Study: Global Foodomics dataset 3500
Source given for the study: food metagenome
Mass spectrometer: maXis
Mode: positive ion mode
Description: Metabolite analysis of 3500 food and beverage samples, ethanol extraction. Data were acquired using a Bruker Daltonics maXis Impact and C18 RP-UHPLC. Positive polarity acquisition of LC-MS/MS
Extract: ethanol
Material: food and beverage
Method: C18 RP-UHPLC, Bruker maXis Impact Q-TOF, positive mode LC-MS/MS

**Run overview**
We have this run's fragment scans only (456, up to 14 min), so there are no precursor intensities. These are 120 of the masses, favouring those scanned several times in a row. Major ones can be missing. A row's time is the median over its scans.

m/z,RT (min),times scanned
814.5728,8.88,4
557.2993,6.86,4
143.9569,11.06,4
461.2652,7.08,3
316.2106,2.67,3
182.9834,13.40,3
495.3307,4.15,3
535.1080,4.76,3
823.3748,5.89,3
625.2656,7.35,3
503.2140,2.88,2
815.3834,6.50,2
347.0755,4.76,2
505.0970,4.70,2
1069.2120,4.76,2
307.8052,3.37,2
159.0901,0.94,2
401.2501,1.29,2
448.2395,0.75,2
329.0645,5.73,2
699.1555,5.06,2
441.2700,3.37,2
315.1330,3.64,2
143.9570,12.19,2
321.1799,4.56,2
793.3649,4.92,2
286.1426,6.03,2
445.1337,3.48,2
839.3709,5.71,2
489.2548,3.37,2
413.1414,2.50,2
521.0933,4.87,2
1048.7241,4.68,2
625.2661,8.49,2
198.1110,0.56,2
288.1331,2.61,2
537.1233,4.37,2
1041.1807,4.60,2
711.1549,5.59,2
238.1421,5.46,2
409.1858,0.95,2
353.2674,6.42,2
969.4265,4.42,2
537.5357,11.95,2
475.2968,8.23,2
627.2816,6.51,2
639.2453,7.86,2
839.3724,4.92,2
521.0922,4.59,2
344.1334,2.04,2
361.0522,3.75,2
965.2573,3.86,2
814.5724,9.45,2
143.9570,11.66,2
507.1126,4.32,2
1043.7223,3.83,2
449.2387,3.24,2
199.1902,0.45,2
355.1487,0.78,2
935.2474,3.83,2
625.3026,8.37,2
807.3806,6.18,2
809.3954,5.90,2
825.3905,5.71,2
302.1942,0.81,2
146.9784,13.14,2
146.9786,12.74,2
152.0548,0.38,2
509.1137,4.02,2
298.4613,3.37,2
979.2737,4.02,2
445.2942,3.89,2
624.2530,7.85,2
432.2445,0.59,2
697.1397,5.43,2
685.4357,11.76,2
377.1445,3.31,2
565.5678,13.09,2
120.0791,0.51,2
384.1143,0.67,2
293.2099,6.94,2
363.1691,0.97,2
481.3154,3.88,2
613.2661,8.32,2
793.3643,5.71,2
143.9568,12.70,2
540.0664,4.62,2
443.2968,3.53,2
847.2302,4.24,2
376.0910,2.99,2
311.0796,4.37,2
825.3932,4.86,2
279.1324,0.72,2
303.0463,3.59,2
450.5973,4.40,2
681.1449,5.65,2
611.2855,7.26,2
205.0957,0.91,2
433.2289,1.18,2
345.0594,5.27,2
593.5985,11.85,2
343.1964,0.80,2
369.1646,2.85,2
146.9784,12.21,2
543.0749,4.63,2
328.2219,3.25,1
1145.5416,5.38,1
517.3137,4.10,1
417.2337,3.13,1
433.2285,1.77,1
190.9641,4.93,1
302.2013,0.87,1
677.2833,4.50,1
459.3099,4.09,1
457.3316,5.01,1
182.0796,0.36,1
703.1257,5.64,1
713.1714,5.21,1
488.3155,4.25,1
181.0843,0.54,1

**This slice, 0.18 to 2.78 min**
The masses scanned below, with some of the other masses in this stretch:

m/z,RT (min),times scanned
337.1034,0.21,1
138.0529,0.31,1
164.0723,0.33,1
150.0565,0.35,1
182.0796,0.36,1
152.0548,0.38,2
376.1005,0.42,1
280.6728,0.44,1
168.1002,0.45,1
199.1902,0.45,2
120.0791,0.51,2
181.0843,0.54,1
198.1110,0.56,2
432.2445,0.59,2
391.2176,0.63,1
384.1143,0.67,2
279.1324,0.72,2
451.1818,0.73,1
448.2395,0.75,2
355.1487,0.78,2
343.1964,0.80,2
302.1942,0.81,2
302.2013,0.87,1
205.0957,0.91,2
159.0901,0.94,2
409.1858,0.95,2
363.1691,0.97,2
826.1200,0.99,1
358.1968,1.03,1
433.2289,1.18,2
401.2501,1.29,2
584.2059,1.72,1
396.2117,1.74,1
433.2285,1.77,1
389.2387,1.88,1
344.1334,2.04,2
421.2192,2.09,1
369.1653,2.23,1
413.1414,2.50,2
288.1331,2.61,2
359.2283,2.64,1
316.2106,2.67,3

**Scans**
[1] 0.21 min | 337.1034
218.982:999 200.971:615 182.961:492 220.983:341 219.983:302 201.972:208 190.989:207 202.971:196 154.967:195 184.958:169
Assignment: The ion is C18H18NaO5+. Another ion of the same compound would help confirm this. Much of the strong signal is not assigned to this ion.

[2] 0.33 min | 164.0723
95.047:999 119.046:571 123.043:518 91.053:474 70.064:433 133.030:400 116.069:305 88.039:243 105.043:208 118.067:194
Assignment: Mass differences fit CH5N to 133.030, CH2O2 to 118.067, CH4S to 116.069. Fragments with one fitting formula: 116.069 C5H10NO2+, 88.039 C3H6NO2+, 70.064 C4H8N+. Commonly read as 70.064 (proline immonium), though other structures fit. No confident formula. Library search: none.

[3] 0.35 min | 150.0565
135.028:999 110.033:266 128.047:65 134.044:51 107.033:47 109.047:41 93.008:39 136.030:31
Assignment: The ion is C5H12NO2S+. A better scan would help confirm this. Much of the strong signal is not assigned to this ion.

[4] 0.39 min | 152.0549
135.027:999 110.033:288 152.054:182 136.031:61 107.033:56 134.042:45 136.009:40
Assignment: The ion is C5H6N5O+. Class: Imidazopyrimidines.
Assigned peaks: 107.033: C4H3N4+ | 110.033: C4H4N3O+ | 135.027: C5H3N4O+ | 152.054: C5H6N5O+ (precursor)

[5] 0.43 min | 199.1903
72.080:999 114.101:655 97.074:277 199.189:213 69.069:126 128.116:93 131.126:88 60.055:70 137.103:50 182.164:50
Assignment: Tentatively 1-(4-aminobutyl)-2-(3-methylbut-2-enyl)guanidine, CC(C)=CCNC(=N)NCCCCN (C10H22N4, [M+H]+). Class: Organonitrogen compounds.
Assigned peaks: 69.069: C5H9+ | 72.080: C4H10N+ | 97.074: C5H9N2+ | 114.101: C5H12N3+ | 128.116: C6H14N3+ | 131.126: C5H15N4+ | 182.164: C10H20N3+ | 199.189: C10H23N4+ (precursor)
Structure candidates for C10H22N4 [M+H]+, most likely first: 1-(4-aminobutyl)-2-(3-methylbut-2-enyl)guanidine, CC(C)=CCNC(=N)NCCCCN, p=0.53 | C=CC(C)(C)NC(=N)NCCCCN (in silico), p=0.04 | other, p=0.43

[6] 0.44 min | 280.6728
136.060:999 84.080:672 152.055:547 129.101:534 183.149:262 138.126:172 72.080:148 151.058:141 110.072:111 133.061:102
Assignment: Fragments with one fitting formula: 72.080 C4H10N+. No confident formula. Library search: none.

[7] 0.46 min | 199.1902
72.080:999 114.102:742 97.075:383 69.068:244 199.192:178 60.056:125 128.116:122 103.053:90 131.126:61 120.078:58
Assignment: Tentatively 1-(4-aminobutyl)-2-(3-methylbut-2-enyl)guanidine, CC(C)=CCNC(=N)NCCCCN (C10H22N4, [M+H]+). Class: Organonitrogen compounds.
Assigned peaks: 69.068: C5H9+ | 72.080: C4H10N+ | 97.075: C5H9N2+ | 103.053: C8H7+ | 114.102: C5H12N3+ | 128.116: C6H14N3+ | 131.126: C5H15N4+
Structure candidates for C10H22N4 [M+H]+, most likely first: 1-(4-aminobutyl)-2-(3-methylbut-2-enyl)guanidine, CC(C)=CCNC(=N)NCCCCN, p=0.52 | C=CC(C)(C)NC(=N)NCCCCN (in silico), p=0.04 | other, p=0.44

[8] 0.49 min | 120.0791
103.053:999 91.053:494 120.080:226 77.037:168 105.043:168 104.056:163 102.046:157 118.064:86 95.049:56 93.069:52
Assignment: The ion is C8H10N+.
Assigned peaks: 77.037: C6H5+ | 91.053: C7H7+ | 93.069: C7H9+ | 103.053: C8H7+ | 120.080: C8H10N+ (precursor)

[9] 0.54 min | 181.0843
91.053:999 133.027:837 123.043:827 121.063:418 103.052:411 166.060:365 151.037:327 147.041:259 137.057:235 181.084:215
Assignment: Ion C10H13O3+, likely [M+H]+ of C10H12O3; structure open.
Assigned peaks: 91.053: C7H7+ | 103.052: C8H7+ | 121.063: C8H9O+ | 123.043: C7H7O2+ | 133.027: C8H5O2+ | 137.057: C8H9O2+ | 147.041: C9H7O2+ | 151.037: C8H7O3+ | 181.084: C10H13O3+ (precursor)

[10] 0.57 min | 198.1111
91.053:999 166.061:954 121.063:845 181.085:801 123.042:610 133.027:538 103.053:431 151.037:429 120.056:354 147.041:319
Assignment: Comes out with scan 9, and together they fit one molecule, C10H12O3, as [M+H]+ there and [M+NH4]+ here. That would make the ion C10H16NO3+.
Assigned peaks: 91.053: C7H7+ | 103.053: C8H7+ | 121.063: C8H9O+ | 123.042: C7H7O2+ | 181.085: C10H13O3+

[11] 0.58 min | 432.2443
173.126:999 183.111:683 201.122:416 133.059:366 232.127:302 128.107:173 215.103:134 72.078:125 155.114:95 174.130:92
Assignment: Ion C18H34N5O7+, likely [M+H]+ of C18H33N5O7; structure open.
Assigned peaks: 72.078: C4H10N+ | 128.107: C7H14NO+ | 133.059: C4H9N2O3+ | 173.126: C8H17N2O2+ | 183.111: C9H15N2O2+ | 201.122: C9H17N2O3+ | 232.127: C9H18N3O4+

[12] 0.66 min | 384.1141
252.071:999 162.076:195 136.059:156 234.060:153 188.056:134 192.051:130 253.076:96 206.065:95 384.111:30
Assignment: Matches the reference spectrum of S-N6-succinyladenosine. Formula C14H17N5O8, ion [M+H]+, structure O=C(O)CC(Nc1ncnc2c1ncn2C1OC(CO)C(O)C1O)C(=O)O. Class: Nucleosides, nucleotides, and analogues / Purine nucleosides.
Assigned peaks: 188.056: C8H6N5O+ | 252.071: C9H10N5O4+ from *n1cnc2c(NC(CC(=O)O)C(=O)O)ncnc21 | 384.111: C14H18N5O8+ (precursor)

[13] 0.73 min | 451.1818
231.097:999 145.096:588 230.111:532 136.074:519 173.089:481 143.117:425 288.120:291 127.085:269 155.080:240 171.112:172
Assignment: No confident formula. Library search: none.

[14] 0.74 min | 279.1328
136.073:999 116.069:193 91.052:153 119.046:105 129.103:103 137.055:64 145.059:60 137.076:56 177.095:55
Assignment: [M+H]+ of C14H18N2O4: tyrosyl-proline, NC(Cc1ccc(O)cc1)C(=O)N1CCCC1C(=O)O, or an isomer much like it. Class: Carboxylic acids and derivatives.
Assigned peaks: 91.052: C7H7+ | 116.069: C5H10NO2+ | 119.046: C8H7O+ | 129.103: C6H13N2O+ | 136.073: C8H10NO+ | 137.055: C3H9N2O4+ | 145.059: C5H9N2O3+

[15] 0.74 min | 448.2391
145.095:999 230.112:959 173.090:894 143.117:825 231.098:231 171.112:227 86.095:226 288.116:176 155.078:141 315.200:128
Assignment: Fragments with one fitting formula: 86.095 C5H12N+. Commonly read as 86.095 (leucine or isoleucine immonium), though other structures fit. No confident formula. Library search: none.

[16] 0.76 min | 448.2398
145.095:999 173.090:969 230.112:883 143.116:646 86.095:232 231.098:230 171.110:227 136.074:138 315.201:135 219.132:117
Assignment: Fragments with one fitting formula: 86.095 C5H12N+. Commonly read as 86.095 (leucine or isoleucine immonium), though other structures fit. Candidate ion formulas, none certain: C23H34N3O6+, score 0.17. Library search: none.

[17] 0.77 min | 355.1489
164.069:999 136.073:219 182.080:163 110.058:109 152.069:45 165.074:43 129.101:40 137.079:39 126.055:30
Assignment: Candidate ion formulas, none certain: C16H23N2O7+, score 0.28. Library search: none.

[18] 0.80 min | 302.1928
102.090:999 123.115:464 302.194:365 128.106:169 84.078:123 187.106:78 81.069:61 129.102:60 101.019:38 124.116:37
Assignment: Tentatively CC1(C)CC(OC(=O)CCC(=O)O)CC(C)(C)N1CCO (C15H27NO5, [M+H]+).
Assigned peaks: 81.069: C6H9+ | 84.078: C5H10N+ | 102.090: C5H12NO+ | 123.115: C9H15+ | 128.106: C7H14NO+ | 302.194: C15H28NO5+ (precursor)
Structure candidates for C15H27NO5 [M+H]+, most likely first: CC1(C)CC(OC(=O)CCC(=O)O)CC(C)(C)N1CCO, p=0.65 | CC1(C)CC(O)CC(C)(C)N1CCOC(=O)CCC(=O)O, p=0.05 | CCON1C(C)(C)CC(OC(=O)CCC(=O)O)CC1(C)C, p=0.04 | CC(O)N1C(C)(C)CC(OC(=O)CCC(=O)O)CC1(C)C, p=0.03 | other, p=0.23

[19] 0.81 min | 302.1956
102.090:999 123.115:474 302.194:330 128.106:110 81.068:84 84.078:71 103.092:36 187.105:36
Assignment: Tentatively CC1(C)CC(OC(=O)CCC(=O)O)CC(C)(C)N1CCO (C15H27NO5, [M+H]+).
Assigned peaks: 81.068: C6H9+ | 84.078: C5H10N+ | 102.090: C5H12NO+ | 123.115: C9H15+ | 128.106: C7H14NO+ | 302.194: C15H28NO5+ (precursor)
Structure candidates for C15H27NO5 [M+H]+, most likely first: CC1(C)CC(OC(=O)CCC(=O)O)CC(C)(C)N1CCO, p=0.65 | CC1(C)CC(O)CC(C)(C)N1CCOC(=O)CCC(=O)O, p=0.05 | CCON1C(C)(C)CC(OC(=O)CCC(=O)O)CC1(C)C, p=0.04 | CC(O)N1C(C)(C)CC(OC(=O)CCC(=O)O)CC1(C)C, p=0.03 | other, p=0.23

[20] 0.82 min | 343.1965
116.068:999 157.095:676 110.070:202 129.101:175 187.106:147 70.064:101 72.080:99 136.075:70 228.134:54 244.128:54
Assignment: Ion C15H27N4O5+, likely [M+H]+ of C15H26N4O5; structure open. Class: Polypeptides.
Assigned peaks: 70.064: C4H8N+ | 72.080: C4H10N+ | 110.070: C5H8N3+ | 116.068: C5H10NO2+ | 129.101: C6H13N2O+ | 136.075: C8H10NO+ | 157.095: C7H13N2O2+ | 187.106: C8H15N2O3+ | 228.134: C10H18N3O3+ | 244.128: C10H18N3O4+

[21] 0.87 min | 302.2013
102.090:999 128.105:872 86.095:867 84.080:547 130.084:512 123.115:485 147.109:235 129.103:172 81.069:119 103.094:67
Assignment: Fragments with one fitting formula: 147.109 C6H15N2O2+, 86.095 C5H12N+, 84.080 C5H10N+. Commonly read as 86.095 (leucine or isoleucine immonium), 84.080 (lysine or pipecolate immonium), though other structures fit. No confident formula. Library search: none.

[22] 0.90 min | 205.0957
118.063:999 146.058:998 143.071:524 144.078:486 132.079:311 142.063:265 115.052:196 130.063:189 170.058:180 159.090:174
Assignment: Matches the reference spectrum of Tryptophan. Formula C11H12N2O2, ion [M+H]+, structure NC(Cc1c[nH]c2ccccc12)C(=O)O. Belongs to Organoheterocyclic compounds > Indoles and derivatives.
Assigned peaks: 115.052: C9H7+ | 118.063: C8H8N+ from *c1c[nH]c2ccccc12 | 130.063: C9H8N+ indolylmethyl (quinolinium) | 132.079: C9H10N+ from *Cc1c[nH]c2ccccc12 | 142.063: C10H8N+ | 144.078: C10H10N+ | 146.058: C9H8NO+ | 159.090: C10H11N2+ tryptophan immonium | 170.058: C11H8NO+

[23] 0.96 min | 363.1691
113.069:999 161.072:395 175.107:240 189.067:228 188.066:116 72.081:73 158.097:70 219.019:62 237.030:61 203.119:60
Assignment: Tentative composition C14H27N4O5S+.
Assigned peaks: 72.081: C4H10N+ | 113.069: C5H9N2O+ | 158.097: C8H16NS+ | 161.072: C6H13N2OS+ | 175.107: C7H15N2O3+ | 189.067: C7H13N2O2S+ | 203.119: C9H19N2OS+

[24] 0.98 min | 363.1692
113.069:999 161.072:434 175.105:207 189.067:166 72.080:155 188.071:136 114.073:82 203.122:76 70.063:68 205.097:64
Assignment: Tentative composition C14H27N4O5S+.
Assigned peaks: 70.063: C4H8N+ | 72.080: C4H10N+ | 113.069: C5H9N2O+ | 161.072: C6H13N2OS+ | 175.105: C7H15N2O3+ | 188.071: C8H14NO2S+ | 189.067: C7H13N2O2S+ | 205.097: C8H17N2O2S+

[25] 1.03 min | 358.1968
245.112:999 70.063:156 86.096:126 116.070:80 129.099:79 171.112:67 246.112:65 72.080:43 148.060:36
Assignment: [M+H]+ of C16H27N3O6; a weak lead is Ile-Pro-Glu, CCC(C)C(N)C(=O)N1CCCC1C(=O)NC(CCC(=O)O)C(=O)O or something close to it.
Assigned peaks: 70.063: C4H8N+ | 72.080: C4H10N+ | 86.096: C5H12N+ | 116.070: C5H10NO2+ | 129.099: C6H13N2O+ | 171.112: C8H15N2O2+ | 246.112: C14H16NO3+
Structure candidates for C16H27N3O6 [M+H]+, most likely first: Ile-Pro-Glu, CCC(C)C(N)C(=O)N1CCCC1C(=O)NC(CCC(=O)O)C(=O)O, p=0.12 | Leu-Pro-Glu, CC(C)CC(N)C(=O)N1CCCC1C(=O)NC(CCC(=O)O)C(=O)O, p=0.10 | other, p=0.78

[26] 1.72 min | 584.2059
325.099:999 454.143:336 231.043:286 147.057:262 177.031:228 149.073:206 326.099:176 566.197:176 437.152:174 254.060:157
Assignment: Tentative composition C21H38N5O10S2+.
Assigned peaks: 147.057: C5H11N2OS+ | 149.073: C5H13N2OS+

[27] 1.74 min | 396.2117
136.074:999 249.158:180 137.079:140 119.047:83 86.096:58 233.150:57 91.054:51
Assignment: [M+H]+ of C19H29N3O6; a weak lead is Tyr-Leu-Thr, CC(C)CC(NC(=O)C(N)Cc1ccc(O)cc1)C(=O)NC(C(=O)O)C(C)O or something close to it.
Assigned peaks: 86.096: C5H12N+ | 91.054: C7H7+ | 119.047: C8H7O+ | 136.074: C8H10NO+ | 233.150: C15H21O2+ | 249.158: C14H21N2O2+

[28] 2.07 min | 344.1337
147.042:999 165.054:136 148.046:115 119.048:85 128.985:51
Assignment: [M+NH4]+ of C15H18O8; a weak lead is Coumaroyl Hexoside, O=C(C=Cc1ccc(O)cc1)OC1OC(CO)C(O)C(O)C1O or something close to it. Class: Cinnamic acids and derivatives.
Assigned peaks: 119.048: C8H7O+ | 147.042: C9H7O2+ | 165.054: C9H9O3+

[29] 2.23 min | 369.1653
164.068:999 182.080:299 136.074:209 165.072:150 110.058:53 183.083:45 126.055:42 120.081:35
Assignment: Candidate ion formulas, none certain: C17H25N2O7+, score 0.15. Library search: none.

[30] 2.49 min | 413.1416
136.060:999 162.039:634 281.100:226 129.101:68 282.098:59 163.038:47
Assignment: [M+H]+ of N6-Threonylcarbamoyladenosine (C15H20N6O8); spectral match. CC(O)C(NC(=O)Nc1ncnc2c1ncn2C1OC(CO)C(O)C1O)C(=O)O. Compound class: Nucleosides, nucleotides, and analogues / Purine nucleosides.
Assigned peaks: 163.038: C9H7O3+

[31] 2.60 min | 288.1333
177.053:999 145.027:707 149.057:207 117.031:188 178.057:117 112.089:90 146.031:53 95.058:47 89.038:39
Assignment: The ion is C15H18N3O3+.
Assigned peaks: 95.058: C5H7N2+ | 117.031: C8H5O+ | 145.027: C9H5O2+ | 149.057: C9H9O2+ | 177.053: C10H9O3+

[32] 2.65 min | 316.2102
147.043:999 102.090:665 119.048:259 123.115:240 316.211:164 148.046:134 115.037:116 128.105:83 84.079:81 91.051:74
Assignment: Ion C16H30NO5+, likely [M+H]+ of C16H29NO5; structure open. A better scan would help confirm this.
Assigned peaks: 84.079: C5H10N+ | 91.051: C7H7+ | 102.090: C5H12NO+ | 115.037: C5H7O3+ | 119.048: C8H7O+ | 123.115: C9H15+ | 128.105: C7H14NO+ | 147.043: C9H7O2+ | 316.211: C16H30NO5+ (precursor)
Structure candidates for C16H29NO5 [M+H]+, most likely first: COC(=O)CCC(=O)OCCN1C(C)(C)CC(O)CC1(C)C, p=0.09 | CC1(C)CC(OC(=O)CCCC(=O)O)CC(C)(C)N1CCO (in silico), p=0.03 | other, p=0.88

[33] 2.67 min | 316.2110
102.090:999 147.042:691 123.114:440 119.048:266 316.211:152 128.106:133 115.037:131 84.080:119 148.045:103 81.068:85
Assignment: Ion C16H30NO5+, likely [M+H]+ of C16H29NO5; structure open.
Assigned peaks: 81.068: C6H9+ | 84.080: C5H10N+ | 102.090: C5H12NO+ | 115.037: C5H7O3+ | 119.048: C8H7O+ | 123.114: C9H15+ | 128.106: C7H14NO+ | 147.042: C9H7O2+ | 316.211: C16H30NO5+ (precursor)
Structure candidates for C16H29NO5 [M+H]+, most likely first: COC(=O)CCC(=O)OCCN1C(C)(C)CC(O)CC1(C)C, p=0.11 | CC1(C)CC(OC(=O)CCCC(=O)O)CC(C)(C)N1CCO (in silico), p=0.03 | COC(=O)CCC(=O)OC1CC(C)(C)N(CCO)C(C)(C)C1 (in silico), p=0.03 | other, p=0.83

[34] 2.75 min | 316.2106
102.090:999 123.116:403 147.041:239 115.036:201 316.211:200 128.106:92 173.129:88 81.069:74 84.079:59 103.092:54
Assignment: Ion C16H30NO5+, likely [M+H]+ of C16H29NO5; structure open. Class: Fatty Acyls.
Assigned peaks: 81.069: C6H9+ | 84.079: C5H10N+ | 102.090: C5H12NO+ | 115.036: C5H7O3+ | 123.116: C9H15+ | 128.106: C7H14NO+ | 147.041: C9H7O2+ | 173.129: C13H17+ | 316.211: C16H30NO5+ (precursor)
Structure candidates for C16H29NO5 [M+H]+, most likely first: COC(=O)CCC(=O)OCCN1C(C)(C)CC(O)CC1(C)C, p=0.11 | CC1(C)CC(OC(=O)CCCC(=O)O)CC(C)(C)N1CCO (in silico), p=0.03 | COC(=O)CCC(=O)OC1CC(C)(C)N(CCO)C(C)(C)C1 (in silico), p=0.03 | other, p=0.83

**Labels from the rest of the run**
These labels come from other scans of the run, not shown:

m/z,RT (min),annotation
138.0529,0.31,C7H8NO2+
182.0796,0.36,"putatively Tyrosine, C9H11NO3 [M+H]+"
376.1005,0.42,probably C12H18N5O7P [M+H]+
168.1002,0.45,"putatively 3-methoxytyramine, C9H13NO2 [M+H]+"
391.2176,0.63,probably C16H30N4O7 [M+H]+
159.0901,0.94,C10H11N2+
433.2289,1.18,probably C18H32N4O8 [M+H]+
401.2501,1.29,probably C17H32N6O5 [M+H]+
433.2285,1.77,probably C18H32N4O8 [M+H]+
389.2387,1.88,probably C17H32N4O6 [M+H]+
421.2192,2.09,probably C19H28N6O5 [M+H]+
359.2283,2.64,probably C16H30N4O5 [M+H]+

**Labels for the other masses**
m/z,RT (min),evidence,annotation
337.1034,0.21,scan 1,probably C18H18NaO5+ (the spectrum may be mixed)
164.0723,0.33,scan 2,not assigned
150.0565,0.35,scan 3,probably C5H12NO2S+ (the spectrum may be mixed)
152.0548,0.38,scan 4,C5H6N5O+
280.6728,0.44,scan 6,not assigned
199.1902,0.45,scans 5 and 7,"tentatively 1-(4-aminobutyl)-2-(3-methylbut-2-enyl)guanidine, C10H22N4 [M+H]+"
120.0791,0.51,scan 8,C8H10N+
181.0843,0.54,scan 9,probably C10H12O3 [M+H]+
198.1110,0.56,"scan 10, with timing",probably [M+NH4]+ of the molecule that gives 181.0843 (C10H12O3)
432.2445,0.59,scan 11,probably C18H33N5O7 [M+H]+
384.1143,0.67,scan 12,"putatively S-N6-succinyladenosine, C14H17N5O8 [M+H]+"
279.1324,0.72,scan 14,"tyrosyl-proline or an isomer, C14H18N2O4 [M+H]+"
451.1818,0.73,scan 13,not assigned
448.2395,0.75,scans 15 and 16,not assigned
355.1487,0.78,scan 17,not assigned
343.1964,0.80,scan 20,probably C15H26N4O5 [M+H]+
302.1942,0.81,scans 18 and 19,"tentatively CC1(C)CC(OC(=O)CCC(=O)O)CC(C)(C)N1CCO, C15H27NO5 [M+H]+, usually a lab contaminant"
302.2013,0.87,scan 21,not assigned
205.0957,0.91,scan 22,"putatively Tryptophan, C11H12N2O2 [M+H]+"
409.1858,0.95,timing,probably [2M+H]+ of the molecule that gives 205.0957 (putatively Tryptophan)
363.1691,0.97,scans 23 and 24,tentatively C14H27N4O5S+
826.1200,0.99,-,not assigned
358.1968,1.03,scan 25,"tentatively Ile-Pro-Glu or an isomer, C16H27N3O6 [M+H]+"
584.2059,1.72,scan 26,tentatively C21H38N5O10S2+
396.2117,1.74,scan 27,"tentatively Tyr-Leu-Thr or an isomer, C19H29N3O6 [M+H]+"
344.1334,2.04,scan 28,"tentatively Coumaroyl Hexoside or an isomer, C15H18O8 [M+NH4]+"
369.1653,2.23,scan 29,not assigned
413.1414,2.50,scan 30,"putatively N6-Threonylcarbamoyladenosine, C15H20N6O8 [M+H]+"
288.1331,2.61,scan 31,C15H18N3O3+
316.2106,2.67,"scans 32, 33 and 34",probably C16H29NO5 [M+H]+

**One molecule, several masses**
- At 0.54 min, 2 masses probably come from one molecule, C10H12O3: 181.0843 [M+H]+ and 198.1110 [M+NH4]+.
- At 0.91 min, 2 masses probably come from one molecule, putatively Tryptophan (C11H12N2O2): 205.0957 [M+H]+ and 409.1858 [2M+H]+.